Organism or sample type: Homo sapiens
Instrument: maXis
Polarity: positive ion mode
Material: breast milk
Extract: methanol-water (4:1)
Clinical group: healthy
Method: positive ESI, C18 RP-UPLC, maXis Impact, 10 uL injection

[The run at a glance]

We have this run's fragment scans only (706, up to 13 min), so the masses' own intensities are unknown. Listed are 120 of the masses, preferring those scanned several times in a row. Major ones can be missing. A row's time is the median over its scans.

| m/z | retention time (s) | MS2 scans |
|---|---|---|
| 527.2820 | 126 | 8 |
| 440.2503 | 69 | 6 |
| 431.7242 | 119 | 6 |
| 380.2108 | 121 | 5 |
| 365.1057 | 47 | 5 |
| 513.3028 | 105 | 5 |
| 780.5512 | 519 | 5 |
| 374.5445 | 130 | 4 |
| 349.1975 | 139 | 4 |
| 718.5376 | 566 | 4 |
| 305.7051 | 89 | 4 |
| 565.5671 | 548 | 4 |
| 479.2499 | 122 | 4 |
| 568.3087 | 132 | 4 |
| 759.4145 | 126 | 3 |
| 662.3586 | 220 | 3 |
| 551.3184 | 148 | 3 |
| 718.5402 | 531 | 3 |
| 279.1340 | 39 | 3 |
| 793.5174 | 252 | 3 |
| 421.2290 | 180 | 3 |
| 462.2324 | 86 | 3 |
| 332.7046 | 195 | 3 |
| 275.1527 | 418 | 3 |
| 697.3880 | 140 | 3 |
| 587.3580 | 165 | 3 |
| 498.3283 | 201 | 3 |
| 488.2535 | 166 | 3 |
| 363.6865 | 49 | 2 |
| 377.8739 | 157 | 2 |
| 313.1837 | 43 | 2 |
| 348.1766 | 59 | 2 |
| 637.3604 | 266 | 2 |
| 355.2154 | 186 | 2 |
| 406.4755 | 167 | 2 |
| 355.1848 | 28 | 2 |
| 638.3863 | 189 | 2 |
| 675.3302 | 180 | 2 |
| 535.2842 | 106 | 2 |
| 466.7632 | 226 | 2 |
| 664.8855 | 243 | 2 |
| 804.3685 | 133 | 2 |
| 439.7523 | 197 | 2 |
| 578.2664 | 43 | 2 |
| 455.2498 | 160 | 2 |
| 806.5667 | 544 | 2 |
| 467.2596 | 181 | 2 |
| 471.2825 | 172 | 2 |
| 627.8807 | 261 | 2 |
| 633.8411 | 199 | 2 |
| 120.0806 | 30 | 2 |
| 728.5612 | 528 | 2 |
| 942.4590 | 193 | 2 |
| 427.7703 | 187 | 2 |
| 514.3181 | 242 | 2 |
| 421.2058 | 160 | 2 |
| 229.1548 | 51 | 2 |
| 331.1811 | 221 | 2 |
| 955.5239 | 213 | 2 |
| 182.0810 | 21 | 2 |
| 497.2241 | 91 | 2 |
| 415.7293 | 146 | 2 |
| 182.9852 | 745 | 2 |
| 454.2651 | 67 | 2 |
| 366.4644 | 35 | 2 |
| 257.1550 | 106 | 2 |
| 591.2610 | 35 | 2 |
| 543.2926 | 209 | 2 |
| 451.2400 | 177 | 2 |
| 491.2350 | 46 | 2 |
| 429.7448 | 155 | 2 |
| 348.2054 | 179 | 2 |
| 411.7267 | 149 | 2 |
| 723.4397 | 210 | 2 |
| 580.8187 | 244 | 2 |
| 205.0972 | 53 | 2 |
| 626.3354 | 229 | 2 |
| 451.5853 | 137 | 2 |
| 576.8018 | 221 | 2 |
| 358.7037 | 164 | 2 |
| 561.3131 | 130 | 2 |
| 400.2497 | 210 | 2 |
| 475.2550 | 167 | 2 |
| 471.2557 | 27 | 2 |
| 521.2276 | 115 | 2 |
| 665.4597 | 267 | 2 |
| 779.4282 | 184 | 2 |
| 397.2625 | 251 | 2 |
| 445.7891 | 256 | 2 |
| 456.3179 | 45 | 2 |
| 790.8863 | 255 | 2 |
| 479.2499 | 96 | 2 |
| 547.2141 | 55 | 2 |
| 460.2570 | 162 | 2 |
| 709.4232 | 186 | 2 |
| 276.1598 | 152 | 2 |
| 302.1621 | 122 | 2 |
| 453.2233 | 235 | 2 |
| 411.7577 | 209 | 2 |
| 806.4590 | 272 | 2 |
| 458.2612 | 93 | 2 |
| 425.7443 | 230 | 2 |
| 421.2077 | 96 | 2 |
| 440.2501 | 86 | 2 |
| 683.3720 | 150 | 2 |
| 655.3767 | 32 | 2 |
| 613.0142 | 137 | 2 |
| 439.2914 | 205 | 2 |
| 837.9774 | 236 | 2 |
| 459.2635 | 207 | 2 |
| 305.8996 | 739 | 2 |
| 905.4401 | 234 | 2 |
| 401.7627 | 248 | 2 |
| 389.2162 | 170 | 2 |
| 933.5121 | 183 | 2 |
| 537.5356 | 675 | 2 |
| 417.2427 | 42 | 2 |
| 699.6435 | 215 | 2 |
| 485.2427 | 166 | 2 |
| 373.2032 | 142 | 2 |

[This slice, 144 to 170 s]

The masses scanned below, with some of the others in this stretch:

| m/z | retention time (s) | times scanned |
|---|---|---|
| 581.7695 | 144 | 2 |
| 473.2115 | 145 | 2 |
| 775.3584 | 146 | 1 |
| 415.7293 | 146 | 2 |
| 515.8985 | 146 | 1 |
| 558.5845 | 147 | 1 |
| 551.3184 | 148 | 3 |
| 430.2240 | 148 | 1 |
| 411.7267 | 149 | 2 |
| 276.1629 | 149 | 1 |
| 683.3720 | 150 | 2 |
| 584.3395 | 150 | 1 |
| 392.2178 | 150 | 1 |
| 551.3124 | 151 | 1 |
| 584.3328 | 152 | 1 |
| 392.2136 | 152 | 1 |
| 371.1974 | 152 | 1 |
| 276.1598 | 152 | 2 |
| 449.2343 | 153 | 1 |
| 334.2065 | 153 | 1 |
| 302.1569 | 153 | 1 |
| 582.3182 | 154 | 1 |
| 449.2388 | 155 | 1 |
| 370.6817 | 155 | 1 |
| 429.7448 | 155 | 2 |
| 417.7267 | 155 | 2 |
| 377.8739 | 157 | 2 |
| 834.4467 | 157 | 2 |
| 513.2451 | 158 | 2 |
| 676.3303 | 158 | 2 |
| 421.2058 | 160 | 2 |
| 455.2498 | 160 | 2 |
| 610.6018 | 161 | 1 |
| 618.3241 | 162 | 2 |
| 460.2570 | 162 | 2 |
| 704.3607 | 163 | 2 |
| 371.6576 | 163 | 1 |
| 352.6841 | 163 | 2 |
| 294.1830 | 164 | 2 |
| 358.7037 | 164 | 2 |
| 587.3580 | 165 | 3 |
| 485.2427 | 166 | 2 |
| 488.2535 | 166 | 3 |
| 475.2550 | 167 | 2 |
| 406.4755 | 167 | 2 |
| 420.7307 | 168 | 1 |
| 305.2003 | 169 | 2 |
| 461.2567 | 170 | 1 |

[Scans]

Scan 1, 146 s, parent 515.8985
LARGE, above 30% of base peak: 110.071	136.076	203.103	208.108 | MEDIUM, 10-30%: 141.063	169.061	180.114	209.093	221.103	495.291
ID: Small ions: 169.061 C7H9N2O3+, 136.076 C8H10NO+. Often a marker: 136.076 (tyrosine immonium); isomers are possible.

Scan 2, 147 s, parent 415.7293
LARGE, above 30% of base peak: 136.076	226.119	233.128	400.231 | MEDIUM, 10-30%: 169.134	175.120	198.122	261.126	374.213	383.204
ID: Small ions: 169.134 C9H17N2O+, 136.076 C8H10NO+. Often a marker: 136.076 (tyrosine immonium); isomers are possible.

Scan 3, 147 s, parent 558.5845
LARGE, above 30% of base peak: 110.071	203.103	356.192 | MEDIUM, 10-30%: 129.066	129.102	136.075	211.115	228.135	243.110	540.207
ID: Small ions: 129.102 C6H13N2O+, 129.066 C5H9N2O2+.

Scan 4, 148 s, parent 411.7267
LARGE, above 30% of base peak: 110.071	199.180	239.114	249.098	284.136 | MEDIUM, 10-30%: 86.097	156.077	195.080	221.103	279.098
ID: Small ions: 156.077 C6H10N3O2+, 110.071 C5H8N3+, 86.097 C5H12N+. Often a marker: 110.071 (histidine immonium), 86.097 (leucine or isoleucine immonium); isomers are possible.

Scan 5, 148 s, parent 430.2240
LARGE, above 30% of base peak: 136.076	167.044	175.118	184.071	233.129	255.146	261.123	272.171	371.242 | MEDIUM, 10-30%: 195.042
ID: Small ions: 136.076 C8H10NO+. Often a marker: 136.076 (tyrosine immonium); isomers are possible.

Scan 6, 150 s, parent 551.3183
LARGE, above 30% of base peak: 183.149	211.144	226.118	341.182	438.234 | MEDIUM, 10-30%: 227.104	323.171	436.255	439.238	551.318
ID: Likely formula C26H42N6O7 ([M+H]+, ion C26H43N6O7+). (p = 0.99).
Possible structures for C26H42N6O7 [M+H]+ (probability):
  0.08 CCC(C)C(N)C(=O)N1CCCC1C(=O)N1CCCC1C(=O)NC(CCC(N)=O)C(=O)N1CCCC1C(=O)O (in silico)
  0.04 CC(C)CC(N)C(=O)N1CCCC1C(=O)N1CCCC1C(=O)NC(CCC(N)=O)C(=O)N1CCCC1C(=O)O (in silico)
  0.88 other
Peak assignments:
  551.318: precursor
  438.234: C20H32N5O6+
  436.255: C21H34N5O5+
  341.182: C15H25N4O5+
  323.171: C15H23N4O4+
  227.104: C11H11N6+
  211.144: C11H19N2O2+
  183.149: C10H19N2O+

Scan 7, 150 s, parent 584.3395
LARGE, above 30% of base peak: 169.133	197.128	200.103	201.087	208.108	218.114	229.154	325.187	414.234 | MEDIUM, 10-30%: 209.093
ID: Likely formula C26H45N7O8 ([M+H]+, ion C26H46N7O8+). (p = 0.94).
Peak assignments:
  414.234: C18H32N5O6+
  229.154: C11H21N2O3+
  218.114: C8H16N3O4+
  209.093: C10H13N2O3+
  208.108: C10H14N3O2+
  200.103: C8H14N3O3+
  197.128: C10H17N2O2+
  169.133: C9H17N2O+

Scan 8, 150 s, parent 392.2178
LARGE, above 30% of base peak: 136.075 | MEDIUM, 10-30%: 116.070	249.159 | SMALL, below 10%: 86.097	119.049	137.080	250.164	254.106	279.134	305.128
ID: Likely formula C20H29N3O5 ([M+H]+, ion C20H30N3O5+). (p = 0.96). Class: Carboxylic acids and derivatives.
Possible structures for C20H29N3O5 [M+H]+ (probability):
  0.06 Leu-Tyr-Pro, CC(C)CC(N)C(=O)NC(Cc1ccc(O)cc1)C(=O)N1CCCC1C(=O)O
  0.04 Ile-Tyr-Pro, CCC(C)C(N)C(=O)NC(Cc1ccc(O)cc1)C(=O)N1CCCC1C(=O)O
  0.90 other
Peak assignments:
  279.134: C14H19N2O4+
  249.159: C14H21N2O2+
  136.075: C8H10NO+
  119.049: C8H7O+
  116.070: C5H10NO2+

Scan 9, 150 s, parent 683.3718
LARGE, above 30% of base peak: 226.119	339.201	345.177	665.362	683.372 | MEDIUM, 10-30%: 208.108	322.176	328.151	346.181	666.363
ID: Formula candidates: C29H55N4O14+, score 0.33. Precursor loses H2O to 665.362.

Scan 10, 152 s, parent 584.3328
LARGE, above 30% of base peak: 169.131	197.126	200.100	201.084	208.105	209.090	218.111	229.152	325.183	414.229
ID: Not annotated.

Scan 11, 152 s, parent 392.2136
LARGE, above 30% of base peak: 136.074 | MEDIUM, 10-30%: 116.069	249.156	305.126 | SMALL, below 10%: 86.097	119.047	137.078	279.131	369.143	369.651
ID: Small ions: 86.097 C5H12N+.

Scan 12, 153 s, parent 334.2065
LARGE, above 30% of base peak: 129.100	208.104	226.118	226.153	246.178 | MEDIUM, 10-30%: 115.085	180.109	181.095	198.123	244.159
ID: No confident match or formula.

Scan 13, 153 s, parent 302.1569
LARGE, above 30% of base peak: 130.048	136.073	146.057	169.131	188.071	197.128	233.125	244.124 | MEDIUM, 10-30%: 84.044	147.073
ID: Small ions: 84.044 C4H6NO+. Often a marker: 84.044 (glutamate or glutamine fragment); isomers are possible.

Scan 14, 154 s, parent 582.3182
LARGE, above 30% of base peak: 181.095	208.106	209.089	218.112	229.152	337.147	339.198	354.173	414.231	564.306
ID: Precursor loses H2O to 564.306.

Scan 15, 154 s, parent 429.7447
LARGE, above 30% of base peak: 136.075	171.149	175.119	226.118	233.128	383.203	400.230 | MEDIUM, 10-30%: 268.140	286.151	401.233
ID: Unassigned.

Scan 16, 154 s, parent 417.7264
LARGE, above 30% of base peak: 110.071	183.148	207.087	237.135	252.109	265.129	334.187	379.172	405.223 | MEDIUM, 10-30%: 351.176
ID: Small ions: 110.071 C5H8N3+. Often a marker: 110.071 (histidine immonium); isomers are possible.

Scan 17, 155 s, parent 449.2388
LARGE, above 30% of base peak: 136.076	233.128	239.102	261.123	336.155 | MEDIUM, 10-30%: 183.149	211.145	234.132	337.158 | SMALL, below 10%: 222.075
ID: Likely formula C22H32N4O6 ([M+H]+, ion C22H33N4O6+). (p = 0.96). Class: Polypeptides.
Possible structures for C22H32N4O6 [M+H]+ (probability):
  0.09 CCC(C)C(N)C(=O)N1CCCC1C(=O)NC(Cc1ccc(O)cc1)C(=O)NCC(=O)O (in silico)
  0.07 CC(C)CC(N)C(=O)N1CCCC1C(=O)NC(Cc1ccc(O)cc1)C(=O)NCC(=O)O (in silico)
  0.84 other
Peak assignments:
  336.155: C16H22N3O5+
  261.123: C14H17N2O3+
  239.102: C11H15N2O4+
  233.128: C13H17N2O2+
  222.075: C11H12NO4+
  211.145: C11H19N2O2+
  183.149: C10H19N2O+
  136.076: C8H10NO+

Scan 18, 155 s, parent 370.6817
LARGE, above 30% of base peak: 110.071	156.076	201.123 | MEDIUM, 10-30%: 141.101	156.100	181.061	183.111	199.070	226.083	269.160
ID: Small ions: 156.076 C6H10N3O2+.

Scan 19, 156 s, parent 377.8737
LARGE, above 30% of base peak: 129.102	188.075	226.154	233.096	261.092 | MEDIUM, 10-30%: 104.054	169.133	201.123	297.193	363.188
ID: No annotation.

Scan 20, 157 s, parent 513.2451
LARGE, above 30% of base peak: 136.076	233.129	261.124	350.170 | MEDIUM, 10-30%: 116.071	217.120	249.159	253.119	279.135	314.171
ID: Small ions: 136.076 C8H10NO+, 116.071 C5H10NO2+. Often a marker: 136.076 (tyrosine immonium); isomers are possible.

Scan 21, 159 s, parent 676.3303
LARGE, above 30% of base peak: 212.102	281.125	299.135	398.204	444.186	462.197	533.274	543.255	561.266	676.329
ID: Unknown.

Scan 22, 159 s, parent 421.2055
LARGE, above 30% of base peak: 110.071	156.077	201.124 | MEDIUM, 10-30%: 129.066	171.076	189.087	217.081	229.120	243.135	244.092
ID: Small ions: 171.076 C7H11N2O3+, 156.077 C6H10N3O2+, 110.071 C5H8N3+. Often a marker: 110.071 (histidine immonium); isomers are possible.

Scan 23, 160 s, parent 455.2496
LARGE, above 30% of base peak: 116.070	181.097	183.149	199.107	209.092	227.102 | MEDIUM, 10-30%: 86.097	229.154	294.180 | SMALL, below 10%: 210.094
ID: Likely formula C21H34N4O7 ([M+H]+, ion C21H35N4O7+). (p = 1.00). Class: Polypeptides.
Possible structures for C21H34N4O7 [M+H]+ (probability):
  0.13 CC(C)CC(NC(=O)C1CCCN1C(=O)C(N)CCC(=O)O)C(=O)N1CCCC1C(=O)O (in silico)
  0.07 CCC(C)C(NC(=O)C1CCCN1C(=O)C(N)CCC(=O)O)C(=O)N1CCCC1C(=O)O (in silico)
  0.80 other
Peak assignments:
  294.180: C15H24N3O3+
  229.154: C11H21N2O3+
  227.102: C10H15N2O4+
  209.092: C10H13N2O3+
  199.107: C9H15N2O3+
  183.149: C10H19N2O+
  181.097: C9H13N2O2+
  116.070: C5H10NO2+
  86.097: C5H12N+

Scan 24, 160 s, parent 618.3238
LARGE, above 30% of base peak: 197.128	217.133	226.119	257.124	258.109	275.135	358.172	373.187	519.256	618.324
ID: Likely formula C29H43N7O8 ([M+H]+, ion C29H44N7O8+). (p = 0.98). Class: Polypeptides.
Peak assignments:
  618.324: precursor
  519.256: C24H35N6O7+ (C5H9NO lost)
  358.172: C14H24N5O6+
  275.135: C10H19N4O5+
  217.133: C13H17N2O+
  197.128: C10H17N2O2+

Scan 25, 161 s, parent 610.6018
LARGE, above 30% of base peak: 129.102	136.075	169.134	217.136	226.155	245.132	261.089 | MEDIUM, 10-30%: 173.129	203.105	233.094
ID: Small ions: 173.129 C8H17N2O2+, 169.134 C9H17N2O+, 129.102 C6H13N2O+.

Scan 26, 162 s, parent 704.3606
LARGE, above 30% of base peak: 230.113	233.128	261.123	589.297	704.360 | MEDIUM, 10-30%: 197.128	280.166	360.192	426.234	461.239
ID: Likely formula C33H49N7O10 ([M+H]+, ion C33H50N7O10+). (p = 1.00). Class: Polypeptides.
Possible structures for C33H49N7O10 [M+H]+ (probability):
  0.18 CC(C)C(NC(=O)C1CCCN1C(=O)C(N)Cc1ccc(O)cc1)C(=O)NC(C(=O)NC(CCC(N)=O)C(=O)N1CCCC1C(=O)O)C(C)O (in silico)
  0.82 other
Peak assignments:
  704.360: precursor
  589.297: C28H41N6O8+
  280.166: C14H22N3O3+
  261.123: C14H17N2O3+
  233.128: C13H17N2O2+
  230.113: C9H16N3O4+
  197.128: C10H17N2O2+

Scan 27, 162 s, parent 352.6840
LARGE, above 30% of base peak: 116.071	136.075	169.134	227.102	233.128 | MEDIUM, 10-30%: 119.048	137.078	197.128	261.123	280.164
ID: Small ions: 116.071 C5H10NO2+.

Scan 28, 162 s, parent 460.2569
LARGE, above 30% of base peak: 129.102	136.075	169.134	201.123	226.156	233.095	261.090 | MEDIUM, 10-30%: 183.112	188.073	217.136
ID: Small ions: 169.134 C9H17N2O+, 129.102 C6H13N2O+.

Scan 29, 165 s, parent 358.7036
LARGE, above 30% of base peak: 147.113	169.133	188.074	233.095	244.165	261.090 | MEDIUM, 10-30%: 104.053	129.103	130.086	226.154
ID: Small ions: 147.113 C6H15N2O2+, 129.103 C6H13N2O+.

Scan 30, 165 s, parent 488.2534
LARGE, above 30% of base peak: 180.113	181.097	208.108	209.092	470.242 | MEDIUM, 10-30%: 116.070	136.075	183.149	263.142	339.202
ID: Likely formula C21H37N5O6S ([M+H]+, ion C21H38N5O6S+). (p = 0.96).
Peak assignments:
  470.242: C21H36N5O5S+ (H2O lost)
  339.202: C16H27N4O4+
  209.092: C10H13N2O3+
  208.108: C10H14N3O2+
  183.149: C10H19N2O+
  181.097: C9H13N2O2+
  180.113: C9H14N3O+
  136.075: C8H10NO+
  116.070: C5H10NO2+

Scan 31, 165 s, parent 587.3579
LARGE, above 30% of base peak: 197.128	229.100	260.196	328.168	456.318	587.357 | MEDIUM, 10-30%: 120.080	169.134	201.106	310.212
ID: Likely formula C27H50N6O6S ([M+H]+, ion C27H51N6O6S+). (p = 0.99). Class: Polypeptides.
Possible structures for C27H50N6O6S [M+H]+ (probability):
  0.12 CSCCC(N)C(=O)N1CCCC1C(=O)NC(C(=O)NC(CC(C)C)C(=O)NC(CCCCN)C(=O)O)C(C)C (in silico)
  0.06 CCC(C)C(NC(=O)C(NC(=O)C1CCCN1C(=O)C(N)CCSC)C(C)C)C(=O)NC(CCCCN)C(=O)O (in silico)
  0.05 CSCCC(NC(=O)C1CCCN1C(=O)C(N)C(C)C)C(=O)NC(CC(C)C)C(=O)NC(CCCCN)C(=O)O
  0.77 other
Peak assignments:
  587.357: precursor
  328.168: C15H26N3O3S+
  310.212: C16H28N3O3+
  260.196: C12H26N3O3+
  201.106: C9H17N2OS+
  197.128: C10H17N2O2+
  169.134: C9H17N2O+
  120.080: C8H10N+

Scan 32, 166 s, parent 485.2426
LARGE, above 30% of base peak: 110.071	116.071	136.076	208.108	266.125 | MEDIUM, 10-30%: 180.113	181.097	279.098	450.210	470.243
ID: Small ions: 116.071 C5H10NO2+.

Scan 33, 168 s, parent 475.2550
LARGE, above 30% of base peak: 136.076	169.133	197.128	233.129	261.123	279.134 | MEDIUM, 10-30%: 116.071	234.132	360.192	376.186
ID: Likely formula C24H34N4O6 ([M+H]+, ion C24H35N4O6+). (p = 0.98). Class: Polypeptides.
Possible structures for C24H34N4O6 [M+H]+ (probability):
  0.23 CC(C)C(N)C(=O)N1CCCC1C(=O)NC(Cc1ccc(O)cc1)C(=O)N1CCCC1C(=O)O (in silico)
  0.77 other
Peak assignments:
  376.186: C19H26N3O5+ (C5H9NO lost)
  360.192: C19H26N3O4+
  279.134: C14H19N2O4+
  261.123: C14H17N2O3+
  233.129: C13H17N2O2+
  197.128: C10H17N2O2+
  169.133: C9H17N2O+
  136.076: C8H10NO+
  116.071: C5H10NO2+

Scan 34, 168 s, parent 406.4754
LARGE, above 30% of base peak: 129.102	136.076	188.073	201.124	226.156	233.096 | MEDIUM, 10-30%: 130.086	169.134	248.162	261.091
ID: Small ions: 169.134 C9H17N2O+, 136.076 C8H10NO+, 130.086 C6H12NO2+, 129.102 C6H13N2O+. Often a marker: 136.076 (tyrosine immonium); isomers are possible.

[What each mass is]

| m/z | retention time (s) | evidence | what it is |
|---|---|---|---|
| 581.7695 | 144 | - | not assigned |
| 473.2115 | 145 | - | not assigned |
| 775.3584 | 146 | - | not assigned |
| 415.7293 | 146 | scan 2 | not assigned |
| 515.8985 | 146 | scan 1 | not assigned |
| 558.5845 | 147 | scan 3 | not assigned |
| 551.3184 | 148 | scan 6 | probably C26H42N6O7 [M+H]+ |
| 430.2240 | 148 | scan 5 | not assigned |
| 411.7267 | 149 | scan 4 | not assigned |
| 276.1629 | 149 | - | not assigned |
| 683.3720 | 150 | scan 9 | not assigned |
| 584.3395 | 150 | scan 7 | probably C26H45N7O8 [M+H]+ |
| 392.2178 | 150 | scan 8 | probably C20H29N3O5 [M+H]+ |
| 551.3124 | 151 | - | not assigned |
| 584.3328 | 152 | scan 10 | not assigned |
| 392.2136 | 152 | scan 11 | not assigned |
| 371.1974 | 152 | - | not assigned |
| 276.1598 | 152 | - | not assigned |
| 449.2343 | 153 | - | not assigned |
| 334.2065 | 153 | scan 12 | not assigned |
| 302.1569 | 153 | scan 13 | not assigned |
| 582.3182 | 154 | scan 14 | not assigned |
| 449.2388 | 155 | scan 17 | probably C22H32N4O6 [M+H]+ |
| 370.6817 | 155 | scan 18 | not assigned |
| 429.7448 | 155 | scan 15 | not assigned |
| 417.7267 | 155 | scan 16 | not assigned |
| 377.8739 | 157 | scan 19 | not assigned |
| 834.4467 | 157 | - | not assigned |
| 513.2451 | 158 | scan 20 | not assigned |
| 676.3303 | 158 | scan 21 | not assigned |
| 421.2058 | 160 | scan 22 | not assigned |
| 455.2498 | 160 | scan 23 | probably C21H34N4O7 [M+H]+ |
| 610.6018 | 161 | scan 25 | not assigned |
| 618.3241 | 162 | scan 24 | probably C29H43N7O8 [M+H]+ |
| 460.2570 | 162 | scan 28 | not assigned |
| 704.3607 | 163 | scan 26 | probably C33H49N7O10 [M+H]+ |
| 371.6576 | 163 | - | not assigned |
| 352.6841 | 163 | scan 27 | not assigned |
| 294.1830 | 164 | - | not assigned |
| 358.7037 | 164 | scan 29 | not assigned |
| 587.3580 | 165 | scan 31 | probably C27H50N6O6S [M+H]+ |
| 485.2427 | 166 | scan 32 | not assigned |
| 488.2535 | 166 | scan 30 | probably C21H37N5O6S [M+H]+ |
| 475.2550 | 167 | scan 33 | probably C24H34N4O6 [M+H]+ |
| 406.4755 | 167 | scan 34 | not assigned |
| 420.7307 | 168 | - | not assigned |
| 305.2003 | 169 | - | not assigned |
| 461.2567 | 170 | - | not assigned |